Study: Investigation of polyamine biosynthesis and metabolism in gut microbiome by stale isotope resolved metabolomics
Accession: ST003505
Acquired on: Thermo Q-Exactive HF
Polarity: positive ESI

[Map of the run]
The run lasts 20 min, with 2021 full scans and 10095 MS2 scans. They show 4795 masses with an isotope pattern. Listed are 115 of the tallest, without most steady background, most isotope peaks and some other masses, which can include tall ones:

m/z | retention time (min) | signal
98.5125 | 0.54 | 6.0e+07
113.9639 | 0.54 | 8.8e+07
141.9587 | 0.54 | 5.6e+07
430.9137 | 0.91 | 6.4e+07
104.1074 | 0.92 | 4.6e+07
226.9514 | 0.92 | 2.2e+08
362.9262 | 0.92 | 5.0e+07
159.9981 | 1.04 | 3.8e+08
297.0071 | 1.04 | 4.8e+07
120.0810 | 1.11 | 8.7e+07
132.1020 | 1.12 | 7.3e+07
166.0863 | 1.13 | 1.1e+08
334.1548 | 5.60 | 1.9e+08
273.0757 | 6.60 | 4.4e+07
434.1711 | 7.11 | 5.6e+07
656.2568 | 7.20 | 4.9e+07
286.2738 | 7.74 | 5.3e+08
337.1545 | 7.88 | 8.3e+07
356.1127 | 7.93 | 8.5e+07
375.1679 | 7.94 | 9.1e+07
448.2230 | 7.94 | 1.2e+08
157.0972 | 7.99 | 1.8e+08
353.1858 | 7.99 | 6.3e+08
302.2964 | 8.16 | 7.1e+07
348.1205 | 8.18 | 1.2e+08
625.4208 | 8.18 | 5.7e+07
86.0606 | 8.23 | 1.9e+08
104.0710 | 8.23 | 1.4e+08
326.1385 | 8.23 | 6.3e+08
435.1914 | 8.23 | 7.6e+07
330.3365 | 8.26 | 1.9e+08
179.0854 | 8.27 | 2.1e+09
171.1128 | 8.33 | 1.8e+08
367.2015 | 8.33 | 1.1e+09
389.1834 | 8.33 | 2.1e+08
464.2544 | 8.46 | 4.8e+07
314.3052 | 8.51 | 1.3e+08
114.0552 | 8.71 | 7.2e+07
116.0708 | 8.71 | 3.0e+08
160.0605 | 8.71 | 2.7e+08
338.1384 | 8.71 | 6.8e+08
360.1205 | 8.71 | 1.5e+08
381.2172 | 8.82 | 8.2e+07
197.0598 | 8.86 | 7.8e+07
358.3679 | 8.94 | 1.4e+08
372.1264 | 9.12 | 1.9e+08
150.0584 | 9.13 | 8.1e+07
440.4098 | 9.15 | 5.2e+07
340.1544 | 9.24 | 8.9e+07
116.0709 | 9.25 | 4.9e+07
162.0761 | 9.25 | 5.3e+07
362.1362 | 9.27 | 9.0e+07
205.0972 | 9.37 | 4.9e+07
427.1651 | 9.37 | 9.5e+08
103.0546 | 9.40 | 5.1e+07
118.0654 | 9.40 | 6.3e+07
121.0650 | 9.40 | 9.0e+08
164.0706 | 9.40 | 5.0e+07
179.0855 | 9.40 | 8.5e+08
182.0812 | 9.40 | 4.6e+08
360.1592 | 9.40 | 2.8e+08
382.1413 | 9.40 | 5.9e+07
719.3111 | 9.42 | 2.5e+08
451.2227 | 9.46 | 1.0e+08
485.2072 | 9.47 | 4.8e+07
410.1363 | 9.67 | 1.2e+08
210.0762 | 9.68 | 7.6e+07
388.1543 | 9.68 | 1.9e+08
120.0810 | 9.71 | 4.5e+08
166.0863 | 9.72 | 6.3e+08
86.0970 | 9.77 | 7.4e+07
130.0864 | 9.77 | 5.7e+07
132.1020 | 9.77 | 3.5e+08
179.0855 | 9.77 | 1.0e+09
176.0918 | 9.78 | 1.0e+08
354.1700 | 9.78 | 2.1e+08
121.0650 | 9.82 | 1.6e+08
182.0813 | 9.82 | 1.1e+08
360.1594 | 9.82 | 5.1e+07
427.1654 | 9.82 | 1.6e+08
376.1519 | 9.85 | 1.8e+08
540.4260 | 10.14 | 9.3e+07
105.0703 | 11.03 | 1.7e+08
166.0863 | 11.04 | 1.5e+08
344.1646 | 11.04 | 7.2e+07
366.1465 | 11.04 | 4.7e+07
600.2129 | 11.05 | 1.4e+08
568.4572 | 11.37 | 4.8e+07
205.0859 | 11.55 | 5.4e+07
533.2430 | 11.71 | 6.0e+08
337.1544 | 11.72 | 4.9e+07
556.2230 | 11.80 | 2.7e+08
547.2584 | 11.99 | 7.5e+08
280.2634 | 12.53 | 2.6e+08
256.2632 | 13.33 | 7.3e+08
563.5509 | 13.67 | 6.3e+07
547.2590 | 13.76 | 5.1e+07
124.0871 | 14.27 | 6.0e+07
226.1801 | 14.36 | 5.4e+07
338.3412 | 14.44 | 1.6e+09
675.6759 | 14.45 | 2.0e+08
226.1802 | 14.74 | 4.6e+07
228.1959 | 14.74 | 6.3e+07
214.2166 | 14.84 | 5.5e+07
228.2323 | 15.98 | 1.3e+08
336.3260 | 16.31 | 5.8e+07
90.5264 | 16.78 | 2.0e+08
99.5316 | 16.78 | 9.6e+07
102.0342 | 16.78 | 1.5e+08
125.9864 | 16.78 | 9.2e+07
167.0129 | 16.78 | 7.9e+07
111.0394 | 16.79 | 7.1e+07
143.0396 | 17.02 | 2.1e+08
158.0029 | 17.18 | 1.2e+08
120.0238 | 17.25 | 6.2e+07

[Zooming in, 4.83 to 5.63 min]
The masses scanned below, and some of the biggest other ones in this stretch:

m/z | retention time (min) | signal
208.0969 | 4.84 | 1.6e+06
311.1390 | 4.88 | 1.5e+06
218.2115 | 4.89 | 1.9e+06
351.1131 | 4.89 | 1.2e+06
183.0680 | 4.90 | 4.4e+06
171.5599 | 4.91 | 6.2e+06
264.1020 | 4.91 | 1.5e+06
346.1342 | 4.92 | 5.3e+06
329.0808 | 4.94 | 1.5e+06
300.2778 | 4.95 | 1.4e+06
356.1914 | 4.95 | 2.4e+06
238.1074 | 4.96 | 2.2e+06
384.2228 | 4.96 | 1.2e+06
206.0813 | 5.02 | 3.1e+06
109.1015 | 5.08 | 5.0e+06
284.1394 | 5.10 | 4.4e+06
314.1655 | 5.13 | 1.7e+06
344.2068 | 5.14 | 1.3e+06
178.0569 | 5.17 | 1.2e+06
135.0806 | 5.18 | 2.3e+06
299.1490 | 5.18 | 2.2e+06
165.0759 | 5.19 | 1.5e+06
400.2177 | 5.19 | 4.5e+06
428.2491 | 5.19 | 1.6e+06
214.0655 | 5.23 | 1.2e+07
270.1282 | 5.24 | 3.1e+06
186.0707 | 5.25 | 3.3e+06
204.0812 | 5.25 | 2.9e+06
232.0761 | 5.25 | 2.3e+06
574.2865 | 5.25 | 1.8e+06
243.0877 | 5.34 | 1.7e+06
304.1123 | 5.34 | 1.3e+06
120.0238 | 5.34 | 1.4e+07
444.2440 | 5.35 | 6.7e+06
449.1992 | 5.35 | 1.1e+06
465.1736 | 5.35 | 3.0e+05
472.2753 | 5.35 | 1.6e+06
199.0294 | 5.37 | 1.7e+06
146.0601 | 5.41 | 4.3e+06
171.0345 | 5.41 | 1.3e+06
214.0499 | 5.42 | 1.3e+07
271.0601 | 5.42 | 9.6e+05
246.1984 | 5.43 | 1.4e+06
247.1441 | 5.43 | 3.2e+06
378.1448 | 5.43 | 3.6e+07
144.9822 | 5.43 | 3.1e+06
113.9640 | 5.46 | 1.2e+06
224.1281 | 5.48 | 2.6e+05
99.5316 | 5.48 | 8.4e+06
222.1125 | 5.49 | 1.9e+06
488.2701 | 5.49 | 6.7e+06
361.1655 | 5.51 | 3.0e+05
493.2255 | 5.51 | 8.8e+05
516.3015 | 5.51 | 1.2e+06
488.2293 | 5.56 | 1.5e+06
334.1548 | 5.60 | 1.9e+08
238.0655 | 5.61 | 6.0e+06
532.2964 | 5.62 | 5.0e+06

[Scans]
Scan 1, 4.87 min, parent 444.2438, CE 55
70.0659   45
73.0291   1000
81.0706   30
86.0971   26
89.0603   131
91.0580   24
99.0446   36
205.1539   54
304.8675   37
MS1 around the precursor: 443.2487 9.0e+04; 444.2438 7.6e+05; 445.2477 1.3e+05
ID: Likely formula C18H34O11 ([M+NH4]+, ion C18H38NO11+).
Annotated peaks: m/z 89.0603 C4H9O2+; m/z 73.0291 C3H5O2+
Possible structures for C18H34O11 [M+NH4]+ (probability): O=C(O)CCOCCOCCOCCOCCOCCOCCOCCC(=O)O: 15%; O=COCCOCCOCCOCCOCCOCCOCCOCCOC=O (in silico): 14%; something else: 71%

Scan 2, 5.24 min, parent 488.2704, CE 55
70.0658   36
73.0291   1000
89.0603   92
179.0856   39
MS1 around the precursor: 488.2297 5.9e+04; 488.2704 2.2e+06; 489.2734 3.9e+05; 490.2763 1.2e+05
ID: Tentatively O=C(O)CCOCCOCCOCCOCCOCCOCCOCCOCCC(=O)O (C20H38O12, [M+NH4]+).
Annotated peaks: m/z 89.0603 C4H9O2+; m/z 73.0291 C3H5O2+
Possible structures for C20H38O12 [M+NH4]+ (probability): O=C(O)CCOCCOCCOCCOCCOCCOCCOCCOCCC(=O)O: 56%; O=C(CCC(=O)OCCOCCOCCOCCO)OCCOCCOCCOCCO: 5%; COC(=O)COCCOCCOCCOCCOCCOCCOCCOCC(=O)OC: 4%; something else: 35%

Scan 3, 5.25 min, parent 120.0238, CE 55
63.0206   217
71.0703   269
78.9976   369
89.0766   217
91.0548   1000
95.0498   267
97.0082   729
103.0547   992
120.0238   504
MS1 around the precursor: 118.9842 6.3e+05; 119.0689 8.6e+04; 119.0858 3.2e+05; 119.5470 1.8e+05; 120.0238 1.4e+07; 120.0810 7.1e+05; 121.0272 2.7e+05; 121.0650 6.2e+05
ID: No confident formula. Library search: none.

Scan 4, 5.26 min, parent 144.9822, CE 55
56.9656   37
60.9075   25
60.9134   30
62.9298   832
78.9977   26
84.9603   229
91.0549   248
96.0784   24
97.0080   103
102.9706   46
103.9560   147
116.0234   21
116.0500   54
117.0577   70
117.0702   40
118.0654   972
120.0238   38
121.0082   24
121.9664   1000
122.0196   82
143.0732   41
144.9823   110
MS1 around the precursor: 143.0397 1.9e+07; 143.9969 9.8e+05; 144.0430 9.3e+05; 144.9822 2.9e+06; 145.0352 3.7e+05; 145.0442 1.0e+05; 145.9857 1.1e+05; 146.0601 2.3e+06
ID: Likely inorganic or metal-containing ion.

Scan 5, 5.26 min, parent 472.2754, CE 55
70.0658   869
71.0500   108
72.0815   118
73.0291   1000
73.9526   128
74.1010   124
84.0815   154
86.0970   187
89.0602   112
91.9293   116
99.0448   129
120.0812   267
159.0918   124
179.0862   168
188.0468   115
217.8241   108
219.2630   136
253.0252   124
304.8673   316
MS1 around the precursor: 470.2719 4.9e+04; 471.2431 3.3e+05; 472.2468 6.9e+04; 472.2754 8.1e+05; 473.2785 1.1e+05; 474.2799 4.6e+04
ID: Small ions: 120.0812 C8H10N+, 99.0448 C5H7O2+, 89.0602 C4H9O2+, 86.0970 C5H12N+, 84.0815 C5H10N+, 73.0291 C3H5O2+, 72.0815 C4H10N+, 70.0658 C4H8N+. Commonly read as 120.0812 (phenylalanine immonium), 86.0970 (leucine or isoleucine immonium), 84.0815 (lysine or pipecolate immonium), though other structures fit. No confident formula. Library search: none.

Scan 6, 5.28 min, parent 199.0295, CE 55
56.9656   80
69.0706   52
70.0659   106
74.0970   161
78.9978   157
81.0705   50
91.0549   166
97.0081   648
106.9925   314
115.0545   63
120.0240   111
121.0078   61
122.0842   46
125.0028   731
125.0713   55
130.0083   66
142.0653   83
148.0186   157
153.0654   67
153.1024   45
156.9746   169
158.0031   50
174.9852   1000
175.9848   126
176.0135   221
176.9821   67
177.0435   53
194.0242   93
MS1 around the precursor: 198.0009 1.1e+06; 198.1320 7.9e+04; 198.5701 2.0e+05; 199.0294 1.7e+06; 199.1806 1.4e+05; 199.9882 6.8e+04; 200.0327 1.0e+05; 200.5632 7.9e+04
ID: Small ions: 91.0549 C7H7+. Commonly read as 91.0549 (benzyl or tropylium), though other structures fit. No confident formula. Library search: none.

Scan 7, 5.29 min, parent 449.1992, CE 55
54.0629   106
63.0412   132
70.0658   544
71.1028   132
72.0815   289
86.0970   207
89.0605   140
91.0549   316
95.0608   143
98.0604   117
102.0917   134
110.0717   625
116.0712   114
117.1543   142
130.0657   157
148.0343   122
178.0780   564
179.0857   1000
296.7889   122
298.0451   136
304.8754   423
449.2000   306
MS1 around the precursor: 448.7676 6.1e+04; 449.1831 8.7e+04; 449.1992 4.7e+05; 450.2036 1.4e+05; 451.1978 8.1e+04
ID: This mass peaks at the same time as that of scan 1, and together they fit one molecule, C18H34O11, as [M+NH4]+ there and [M+Na]+ here. Without that clue: Small ions: 130.0657 C9H8N+, 116.0712 C5H10NO2+, 110.0717 C5H8N3+, 102.0917 C5H12NO+, 98.0604 C5H8NO+, 95.0608 C5H7N2+, 91.0549 C7H7+, 89.0605 C4H9O2+, 86.0970 C5H12N+, 72.0815 C4H10N+, 70.0658 C4H8N+. Commonly read as 130.0657 (indole methylene), 110.0717 (histidine immonium), 91.0549 (benzyl or tropylium), though other structures fit. No confident formula. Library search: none.

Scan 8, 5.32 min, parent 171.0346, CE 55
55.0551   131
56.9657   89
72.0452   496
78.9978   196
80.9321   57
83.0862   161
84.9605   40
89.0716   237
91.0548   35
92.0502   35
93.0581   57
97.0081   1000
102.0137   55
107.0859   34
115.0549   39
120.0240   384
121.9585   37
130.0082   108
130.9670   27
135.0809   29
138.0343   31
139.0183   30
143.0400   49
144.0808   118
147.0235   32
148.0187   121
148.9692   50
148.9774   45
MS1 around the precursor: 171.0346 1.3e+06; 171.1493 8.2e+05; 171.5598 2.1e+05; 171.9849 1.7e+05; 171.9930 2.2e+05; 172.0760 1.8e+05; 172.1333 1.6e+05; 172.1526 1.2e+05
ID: No confident formula. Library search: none.

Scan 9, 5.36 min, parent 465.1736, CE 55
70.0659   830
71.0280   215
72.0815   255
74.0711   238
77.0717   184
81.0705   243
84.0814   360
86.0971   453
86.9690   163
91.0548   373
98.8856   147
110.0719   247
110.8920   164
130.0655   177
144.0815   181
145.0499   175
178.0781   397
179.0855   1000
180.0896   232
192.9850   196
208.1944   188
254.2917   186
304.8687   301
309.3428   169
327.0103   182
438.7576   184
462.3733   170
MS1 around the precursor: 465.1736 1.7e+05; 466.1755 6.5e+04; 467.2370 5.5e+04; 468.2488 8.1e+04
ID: This mass peaks at the same time as that of scan 1, and the two masses fit one molecule, C18H34O11, as [M+NH4]+ there and [M+K]+ here. Going by this scan only: Small ions: 145.0499 C6H9O4+, 144.0815 C10H10N+, 130.0655 C9H8N+, 110.0719 C5H8N3+, 91.0548 C7H7+, 86.0971 C5H12N+, 84.0814 C5H10N+, 81.0705 C6H9+, 77.0717 C2H9N2O+, 72.0815 C4H10N+, 70.0659 C4H8N+. Commonly read as 130.0655 (indole methylene), 110.0719 (histidine immonium), 91.0548 (benzyl or tropylium), though other structures fit. No confident formula. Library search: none.

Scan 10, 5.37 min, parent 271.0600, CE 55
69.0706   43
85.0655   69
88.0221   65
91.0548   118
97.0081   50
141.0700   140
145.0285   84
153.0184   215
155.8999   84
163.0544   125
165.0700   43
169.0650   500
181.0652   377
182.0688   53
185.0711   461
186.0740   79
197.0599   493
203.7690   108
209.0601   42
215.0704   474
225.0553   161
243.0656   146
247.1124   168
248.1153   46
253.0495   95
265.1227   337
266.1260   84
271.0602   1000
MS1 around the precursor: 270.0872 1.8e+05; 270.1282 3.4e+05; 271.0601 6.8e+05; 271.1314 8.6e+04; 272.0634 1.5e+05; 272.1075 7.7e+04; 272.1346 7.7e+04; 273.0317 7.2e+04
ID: Composition C15H11O5+; not identified further.
Annotated peaks: m/z 271.0602 C15H11O5+ (precursor); m/z 243.0656 C14H11O4+ loss of CO; m/z 225.0553 C14H9O3+ loss of CH2O2; m/z 215.0704 C13H11O3+ loss of C2O2; m/z 209.0601 C14H9O2+ loss of CH2O3; m/z 197.0599 C13H9O2+ loss of C2H2O3; m/z 181.0652 C13H9O+ loss of C2H2O4; m/z 169.0650 C12H9O+; m/z 165.0700 C13H9+; m/z 163.0544 C13H7+; m/z 153.0184 C7H5O4+; m/z 145.0285 C9H5O2+; m/z 141.0700 C11H9+; m/z 91.0548 C7H7+

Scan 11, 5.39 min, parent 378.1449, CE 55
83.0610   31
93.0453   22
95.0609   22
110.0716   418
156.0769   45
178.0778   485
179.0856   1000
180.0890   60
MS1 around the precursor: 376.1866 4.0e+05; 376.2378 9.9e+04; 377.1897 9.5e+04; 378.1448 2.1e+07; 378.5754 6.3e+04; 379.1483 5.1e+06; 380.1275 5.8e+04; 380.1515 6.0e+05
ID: Likely formula C21H19N3O4 ([M+H]+, ion C21H20N3O4+).
Annotated peaks: m/z 179.0856 C14H11+; m/z 178.0778 C14H10+•; m/z 156.0769 C6H10N3O2+; m/z 110.0716 C5H8N3+
Possible structures for C21H19N3O4 [M+H]+ (probability): O=C(NC(Cc1cnc[nH]1)C(=O)O)OCC1c2ccccc2-c2ccccc21: 55%; NC(Cc1cnc[nH]1)(C(=O)O)C(=O)OCC1c2ccccc2-c2ccccc21: 4%; O=C(NC(Cc1ccn[nH]1)C(=O)O)OCC1c2ccccc2-c2ccccc21: 4%; O=C(NC(Cn1cccn1)C(=O)O)OCC1c2ccccc2-c2ccccc21: 3%; something else: 34%

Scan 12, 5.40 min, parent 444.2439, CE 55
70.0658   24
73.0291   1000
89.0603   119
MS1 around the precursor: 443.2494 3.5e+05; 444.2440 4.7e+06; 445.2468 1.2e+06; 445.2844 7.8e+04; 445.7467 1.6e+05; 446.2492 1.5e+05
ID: Likely formula C18H34O11 ([M+NH4]+, ion C18H38NO11+).
Annotated peaks: m/z 89.0603 C4H9O2+; m/z 73.0291 C3H5O2+
Possible structures for C18H34O11 [M+NH4]+ (probability): O=C(O)CCOCCOCCOCCOCCOCCOCCOCCC(=O)O: 15%; O=COCCOCCOCCOCCOCCOCCOCCOCCOC=O (in silico): 14%; something else: 71%

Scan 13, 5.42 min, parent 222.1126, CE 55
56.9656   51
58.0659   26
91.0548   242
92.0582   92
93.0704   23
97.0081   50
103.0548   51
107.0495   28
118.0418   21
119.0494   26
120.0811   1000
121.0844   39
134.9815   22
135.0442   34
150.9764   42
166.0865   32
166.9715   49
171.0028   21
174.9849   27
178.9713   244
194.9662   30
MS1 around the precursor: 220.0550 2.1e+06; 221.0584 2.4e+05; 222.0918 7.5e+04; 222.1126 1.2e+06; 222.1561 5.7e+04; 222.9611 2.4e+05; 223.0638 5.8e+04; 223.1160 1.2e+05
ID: Likely formula C12H15NO3 ([M+H]+, ion C12H16NO3+).
Annotated peaks: m/z 120.0811 C8H10N+; m/z 103.0548 C8H7+; m/z 91.0548 C7H7+

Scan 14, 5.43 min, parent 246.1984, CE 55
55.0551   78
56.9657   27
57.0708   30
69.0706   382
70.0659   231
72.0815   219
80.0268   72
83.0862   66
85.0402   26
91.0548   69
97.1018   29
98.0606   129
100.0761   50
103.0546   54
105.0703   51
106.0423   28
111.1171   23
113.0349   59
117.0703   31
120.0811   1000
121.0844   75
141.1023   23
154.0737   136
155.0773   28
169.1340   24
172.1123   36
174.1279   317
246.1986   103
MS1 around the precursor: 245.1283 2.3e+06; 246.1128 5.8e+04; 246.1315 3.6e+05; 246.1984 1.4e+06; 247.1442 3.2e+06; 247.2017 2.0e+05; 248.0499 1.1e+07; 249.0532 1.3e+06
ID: Small ions: 120.0811 C8H10N+, 105.0703 C8H9+, 103.0546 C8H7+, 91.0548 C7H7+, 83.0862 C6H11+, 72.0815 C4H10N+, 70.0659 C4H8N+, 69.0706 C5H9+. Commonly read as 120.0811 (phenylalanine immonium), 70.0659 (proline immonium), though other structures fit. No confident formula. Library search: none.

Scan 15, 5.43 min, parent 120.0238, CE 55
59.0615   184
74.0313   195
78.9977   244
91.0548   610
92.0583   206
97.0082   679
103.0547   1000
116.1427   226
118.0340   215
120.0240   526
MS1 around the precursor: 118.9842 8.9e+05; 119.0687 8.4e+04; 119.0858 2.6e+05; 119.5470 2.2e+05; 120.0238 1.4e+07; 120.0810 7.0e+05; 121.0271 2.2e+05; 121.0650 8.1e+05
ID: No confident formula. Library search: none.

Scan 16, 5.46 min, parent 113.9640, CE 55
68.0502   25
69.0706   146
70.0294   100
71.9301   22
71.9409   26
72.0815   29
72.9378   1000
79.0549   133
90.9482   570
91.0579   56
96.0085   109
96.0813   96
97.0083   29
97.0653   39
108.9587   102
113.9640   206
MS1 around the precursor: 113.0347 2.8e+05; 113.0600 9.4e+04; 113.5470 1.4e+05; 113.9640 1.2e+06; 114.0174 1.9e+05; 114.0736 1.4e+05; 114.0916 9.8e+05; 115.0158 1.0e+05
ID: Reads as iron adduct ion (FeC2H4NO+). The spectrum may be mixed.

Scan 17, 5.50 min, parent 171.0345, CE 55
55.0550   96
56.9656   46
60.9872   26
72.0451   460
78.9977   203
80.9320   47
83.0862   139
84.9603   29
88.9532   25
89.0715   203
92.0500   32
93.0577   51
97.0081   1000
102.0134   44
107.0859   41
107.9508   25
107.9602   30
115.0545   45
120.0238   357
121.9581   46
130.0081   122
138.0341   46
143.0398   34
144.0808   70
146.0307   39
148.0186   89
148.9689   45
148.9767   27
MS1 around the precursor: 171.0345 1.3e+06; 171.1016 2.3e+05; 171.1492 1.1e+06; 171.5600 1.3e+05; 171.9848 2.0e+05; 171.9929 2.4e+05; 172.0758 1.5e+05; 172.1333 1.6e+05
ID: No confident formula. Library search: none. The spectrum may be mixed.

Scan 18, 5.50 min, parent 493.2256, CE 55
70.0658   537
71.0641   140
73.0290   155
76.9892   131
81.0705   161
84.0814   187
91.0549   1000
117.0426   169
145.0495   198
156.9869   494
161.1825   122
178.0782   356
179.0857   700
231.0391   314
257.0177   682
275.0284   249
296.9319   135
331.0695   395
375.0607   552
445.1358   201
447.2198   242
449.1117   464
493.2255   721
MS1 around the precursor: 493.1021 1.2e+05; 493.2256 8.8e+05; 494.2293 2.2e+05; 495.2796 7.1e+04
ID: This mass peaks at the same time as that of scan 2, and together they fit one molecule, C20H38O12, as [M+NH4]+ there and [M+Na]+ here. Without that clue: Small ions: 91.0549 C7H7+, 84.0814 C5H10N+, 81.0705 C6H9+, 73.0290 C3H5O2+, 70.0658 C4H8N+. Commonly read as 91.0549 (benzyl or tropylium), 84.0814 (lysine or pipecolate immonium), 70.0658 (proline immonium), though other structures fit. No confident formula. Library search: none.

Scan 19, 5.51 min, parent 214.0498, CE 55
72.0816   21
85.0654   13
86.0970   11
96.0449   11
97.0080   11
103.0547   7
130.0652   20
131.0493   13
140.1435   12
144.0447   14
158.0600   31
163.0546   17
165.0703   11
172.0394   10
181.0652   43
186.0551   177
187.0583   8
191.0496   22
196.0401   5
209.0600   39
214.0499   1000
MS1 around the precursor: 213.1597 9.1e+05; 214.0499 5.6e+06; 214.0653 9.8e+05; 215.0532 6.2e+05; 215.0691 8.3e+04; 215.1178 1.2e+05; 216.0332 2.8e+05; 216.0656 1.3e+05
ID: Tentatively Resorufin, O=c1ccc2nc3ccc(O)cc3oc-2c1 (C12H7NO3, [M+H]+).
Annotated peaks: m/z 214.0499 C12H8NO3+ (precursor); m/z 186.0551 C11H8NO2+ loss of CO; m/z 172.0394 C10H6NO2+ loss of C2H2O; m/z 158.0600 C10H8NO+ loss of C2O2; m/z 144.0447 C9H6NO+ loss of C3H2O2; m/z 131.0493 C9H7O+ loss of C3HNO2; m/z 130.0652 C9H8N+ loss of C3O3
Possible structures for C12H7NO3 [M+H]+ (probability): Resorufin, O=c1ccc2nc3ccc(O)cc3oc-2c1: 60%; 9-hydroxyphenoxazin-3-one, O=c1ccc2nc3c(O)cccc3oc-2c1: 4%; O=c1cc2oc3ccccc3nc-2cc1O (in silico): 4%; something else: 32%

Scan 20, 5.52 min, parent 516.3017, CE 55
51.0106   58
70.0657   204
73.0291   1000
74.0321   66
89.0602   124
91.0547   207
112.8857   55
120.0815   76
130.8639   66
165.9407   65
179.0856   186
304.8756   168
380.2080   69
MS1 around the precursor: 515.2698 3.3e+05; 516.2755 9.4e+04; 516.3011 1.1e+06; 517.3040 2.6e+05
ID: Small ions: 120.0815 C8H10N+, 91.0547 C7H7+, 89.0602 C4H9O2+, 73.0291 C3H5O2+, 70.0657 C4H8N+. Commonly read as 91.0547 (benzyl or tropylium), 70.0657 (proline immonium), though other structures fit. No confident formula. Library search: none.

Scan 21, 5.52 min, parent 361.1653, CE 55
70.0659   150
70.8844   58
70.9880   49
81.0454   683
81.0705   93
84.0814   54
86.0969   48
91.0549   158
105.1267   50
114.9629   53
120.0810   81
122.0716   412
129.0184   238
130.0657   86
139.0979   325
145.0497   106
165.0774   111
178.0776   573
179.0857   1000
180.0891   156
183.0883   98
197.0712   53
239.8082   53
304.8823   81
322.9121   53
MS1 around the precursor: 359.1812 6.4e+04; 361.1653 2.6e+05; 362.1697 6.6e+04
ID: Small ions: 165.0774 C7H9N4O+, 130.0657 C9H8N+, 122.0716 C6H8N3+, 120.0810 C8H10N+, 91.0549 C7H7+, 84.0814 C5H10N+, 81.0705 C6H9+, 81.0454 C4H5N2+. Commonly read as 91.0549 (benzyl or tropylium), though other structures fit. No confident formula. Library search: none.

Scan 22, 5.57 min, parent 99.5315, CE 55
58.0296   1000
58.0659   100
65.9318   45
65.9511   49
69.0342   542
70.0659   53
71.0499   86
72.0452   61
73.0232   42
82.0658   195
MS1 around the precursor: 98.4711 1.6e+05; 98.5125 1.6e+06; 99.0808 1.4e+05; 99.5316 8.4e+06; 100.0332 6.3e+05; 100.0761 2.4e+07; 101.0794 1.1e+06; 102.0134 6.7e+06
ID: No confident formula. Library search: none. The spectrum may be mixed.

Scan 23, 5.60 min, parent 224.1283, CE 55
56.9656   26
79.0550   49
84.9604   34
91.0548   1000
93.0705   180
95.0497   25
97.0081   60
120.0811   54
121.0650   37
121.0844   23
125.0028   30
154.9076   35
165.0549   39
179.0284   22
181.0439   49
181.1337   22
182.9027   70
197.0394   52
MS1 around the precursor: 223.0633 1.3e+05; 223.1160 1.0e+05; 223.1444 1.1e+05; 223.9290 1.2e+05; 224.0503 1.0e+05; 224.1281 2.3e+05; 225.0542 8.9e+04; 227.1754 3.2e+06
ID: Composition C12H18NO3+; not identified further.
Annotated peaks: m/z 120.0811 C8H10N+; m/z 93.0705 C7H9+; m/z 91.0548 C7H7+; m/z 79.0550 C6H7+

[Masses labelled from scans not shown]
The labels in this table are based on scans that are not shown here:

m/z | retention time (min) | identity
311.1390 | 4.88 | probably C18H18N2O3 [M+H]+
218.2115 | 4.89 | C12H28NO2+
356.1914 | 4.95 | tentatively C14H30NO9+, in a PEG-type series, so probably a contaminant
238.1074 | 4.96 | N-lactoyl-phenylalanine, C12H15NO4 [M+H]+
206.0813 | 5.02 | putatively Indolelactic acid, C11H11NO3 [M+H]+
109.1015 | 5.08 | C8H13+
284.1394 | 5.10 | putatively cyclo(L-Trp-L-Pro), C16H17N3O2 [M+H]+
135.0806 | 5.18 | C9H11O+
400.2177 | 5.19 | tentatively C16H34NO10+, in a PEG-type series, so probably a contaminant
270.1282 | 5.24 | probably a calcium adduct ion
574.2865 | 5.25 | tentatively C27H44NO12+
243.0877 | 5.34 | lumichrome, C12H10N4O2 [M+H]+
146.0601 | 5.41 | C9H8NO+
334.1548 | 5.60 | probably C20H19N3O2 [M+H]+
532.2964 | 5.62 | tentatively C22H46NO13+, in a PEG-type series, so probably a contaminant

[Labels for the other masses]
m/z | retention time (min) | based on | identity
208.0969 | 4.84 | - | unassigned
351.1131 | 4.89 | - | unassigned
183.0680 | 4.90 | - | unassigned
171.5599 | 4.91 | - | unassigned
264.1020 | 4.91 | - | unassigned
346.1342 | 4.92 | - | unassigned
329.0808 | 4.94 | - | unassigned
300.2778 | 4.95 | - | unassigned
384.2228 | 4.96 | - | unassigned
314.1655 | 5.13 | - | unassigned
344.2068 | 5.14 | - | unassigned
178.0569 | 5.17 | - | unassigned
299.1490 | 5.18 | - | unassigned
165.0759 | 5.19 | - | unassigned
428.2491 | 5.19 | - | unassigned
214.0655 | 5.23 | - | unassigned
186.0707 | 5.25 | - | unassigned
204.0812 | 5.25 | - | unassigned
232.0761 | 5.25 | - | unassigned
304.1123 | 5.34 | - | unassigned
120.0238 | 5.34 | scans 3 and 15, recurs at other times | unassigned (perhaps background, or a peak's tail)
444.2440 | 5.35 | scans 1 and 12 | probably C18H34O11 [M+NH4]+, in a PEG-type series, so probably a contaminant
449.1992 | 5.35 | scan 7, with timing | probably [M+Na]+ of the molecule that gives 444.2440 (C18H34O11), in a PEG-type series, so probably a contaminant
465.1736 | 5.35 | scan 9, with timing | probably [M+K]+ of the molecule that gives 444.2440 (C18H34O11), in a PEG-type series, so probably a contaminant
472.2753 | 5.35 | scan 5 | unassigned
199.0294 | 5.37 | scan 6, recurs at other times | unassigned (perhaps background, or a peak's tail)
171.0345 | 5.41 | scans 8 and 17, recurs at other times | unassigned (perhaps background, or a peak's tail)
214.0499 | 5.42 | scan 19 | tentatively Resorufin, C12H7NO3 [M+H]+, usually a lab contaminant
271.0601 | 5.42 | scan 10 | C15H11O5+
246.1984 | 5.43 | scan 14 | unassigned
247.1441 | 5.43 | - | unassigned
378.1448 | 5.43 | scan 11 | probably C21H19N3O4 [M+H]+
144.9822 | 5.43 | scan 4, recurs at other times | probably an inorganic or metal-containing ion (perhaps background, or a peak's tail)
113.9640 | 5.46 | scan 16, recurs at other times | probably an iron adduct ion (perhaps background, or a peak's tail)
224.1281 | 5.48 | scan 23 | C12H18NO3+
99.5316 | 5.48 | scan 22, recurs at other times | unassigned (perhaps background, or a peak's tail)
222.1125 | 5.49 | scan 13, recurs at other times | probably C12H15NO3 [M+H]+ (perhaps background, or a peak's tail)
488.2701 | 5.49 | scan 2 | tentatively O=C(O)CCOCCOCCOCCOCCOCCOCCOCCOCCC(=O)O, C20H38O12 [M+NH4]+, usually a lab contaminant
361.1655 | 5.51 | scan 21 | unassigned
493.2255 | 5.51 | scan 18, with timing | probably [M+Na]+ of the molecule that gives 488.2701 (tentatively O=C(O)CCOCCOCCOCCOCCOCCOCCOCCOCCC(=O)O), usually a lab contaminant
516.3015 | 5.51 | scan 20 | unassigned
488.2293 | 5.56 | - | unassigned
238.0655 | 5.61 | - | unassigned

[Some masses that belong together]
- At 5.35 min, 3 masses probably come from one molecule, C18H34O11, in a PEG-type series, so probably a contaminant: 444.2440 [M+NH4]+, 449.1992 [M+Na]+ and 465.1736 [M+K]+.
- At 5.49 min, 2 masses probably come from one molecule, tentatively O=C(O)CCOCCOCCOCCOCCOCCOCCOCCOCCC(=O)O (C20H38O12), usually a lab contaminant: 488.2701 [M+NH4]+ and 493.2255 [M+Na]+.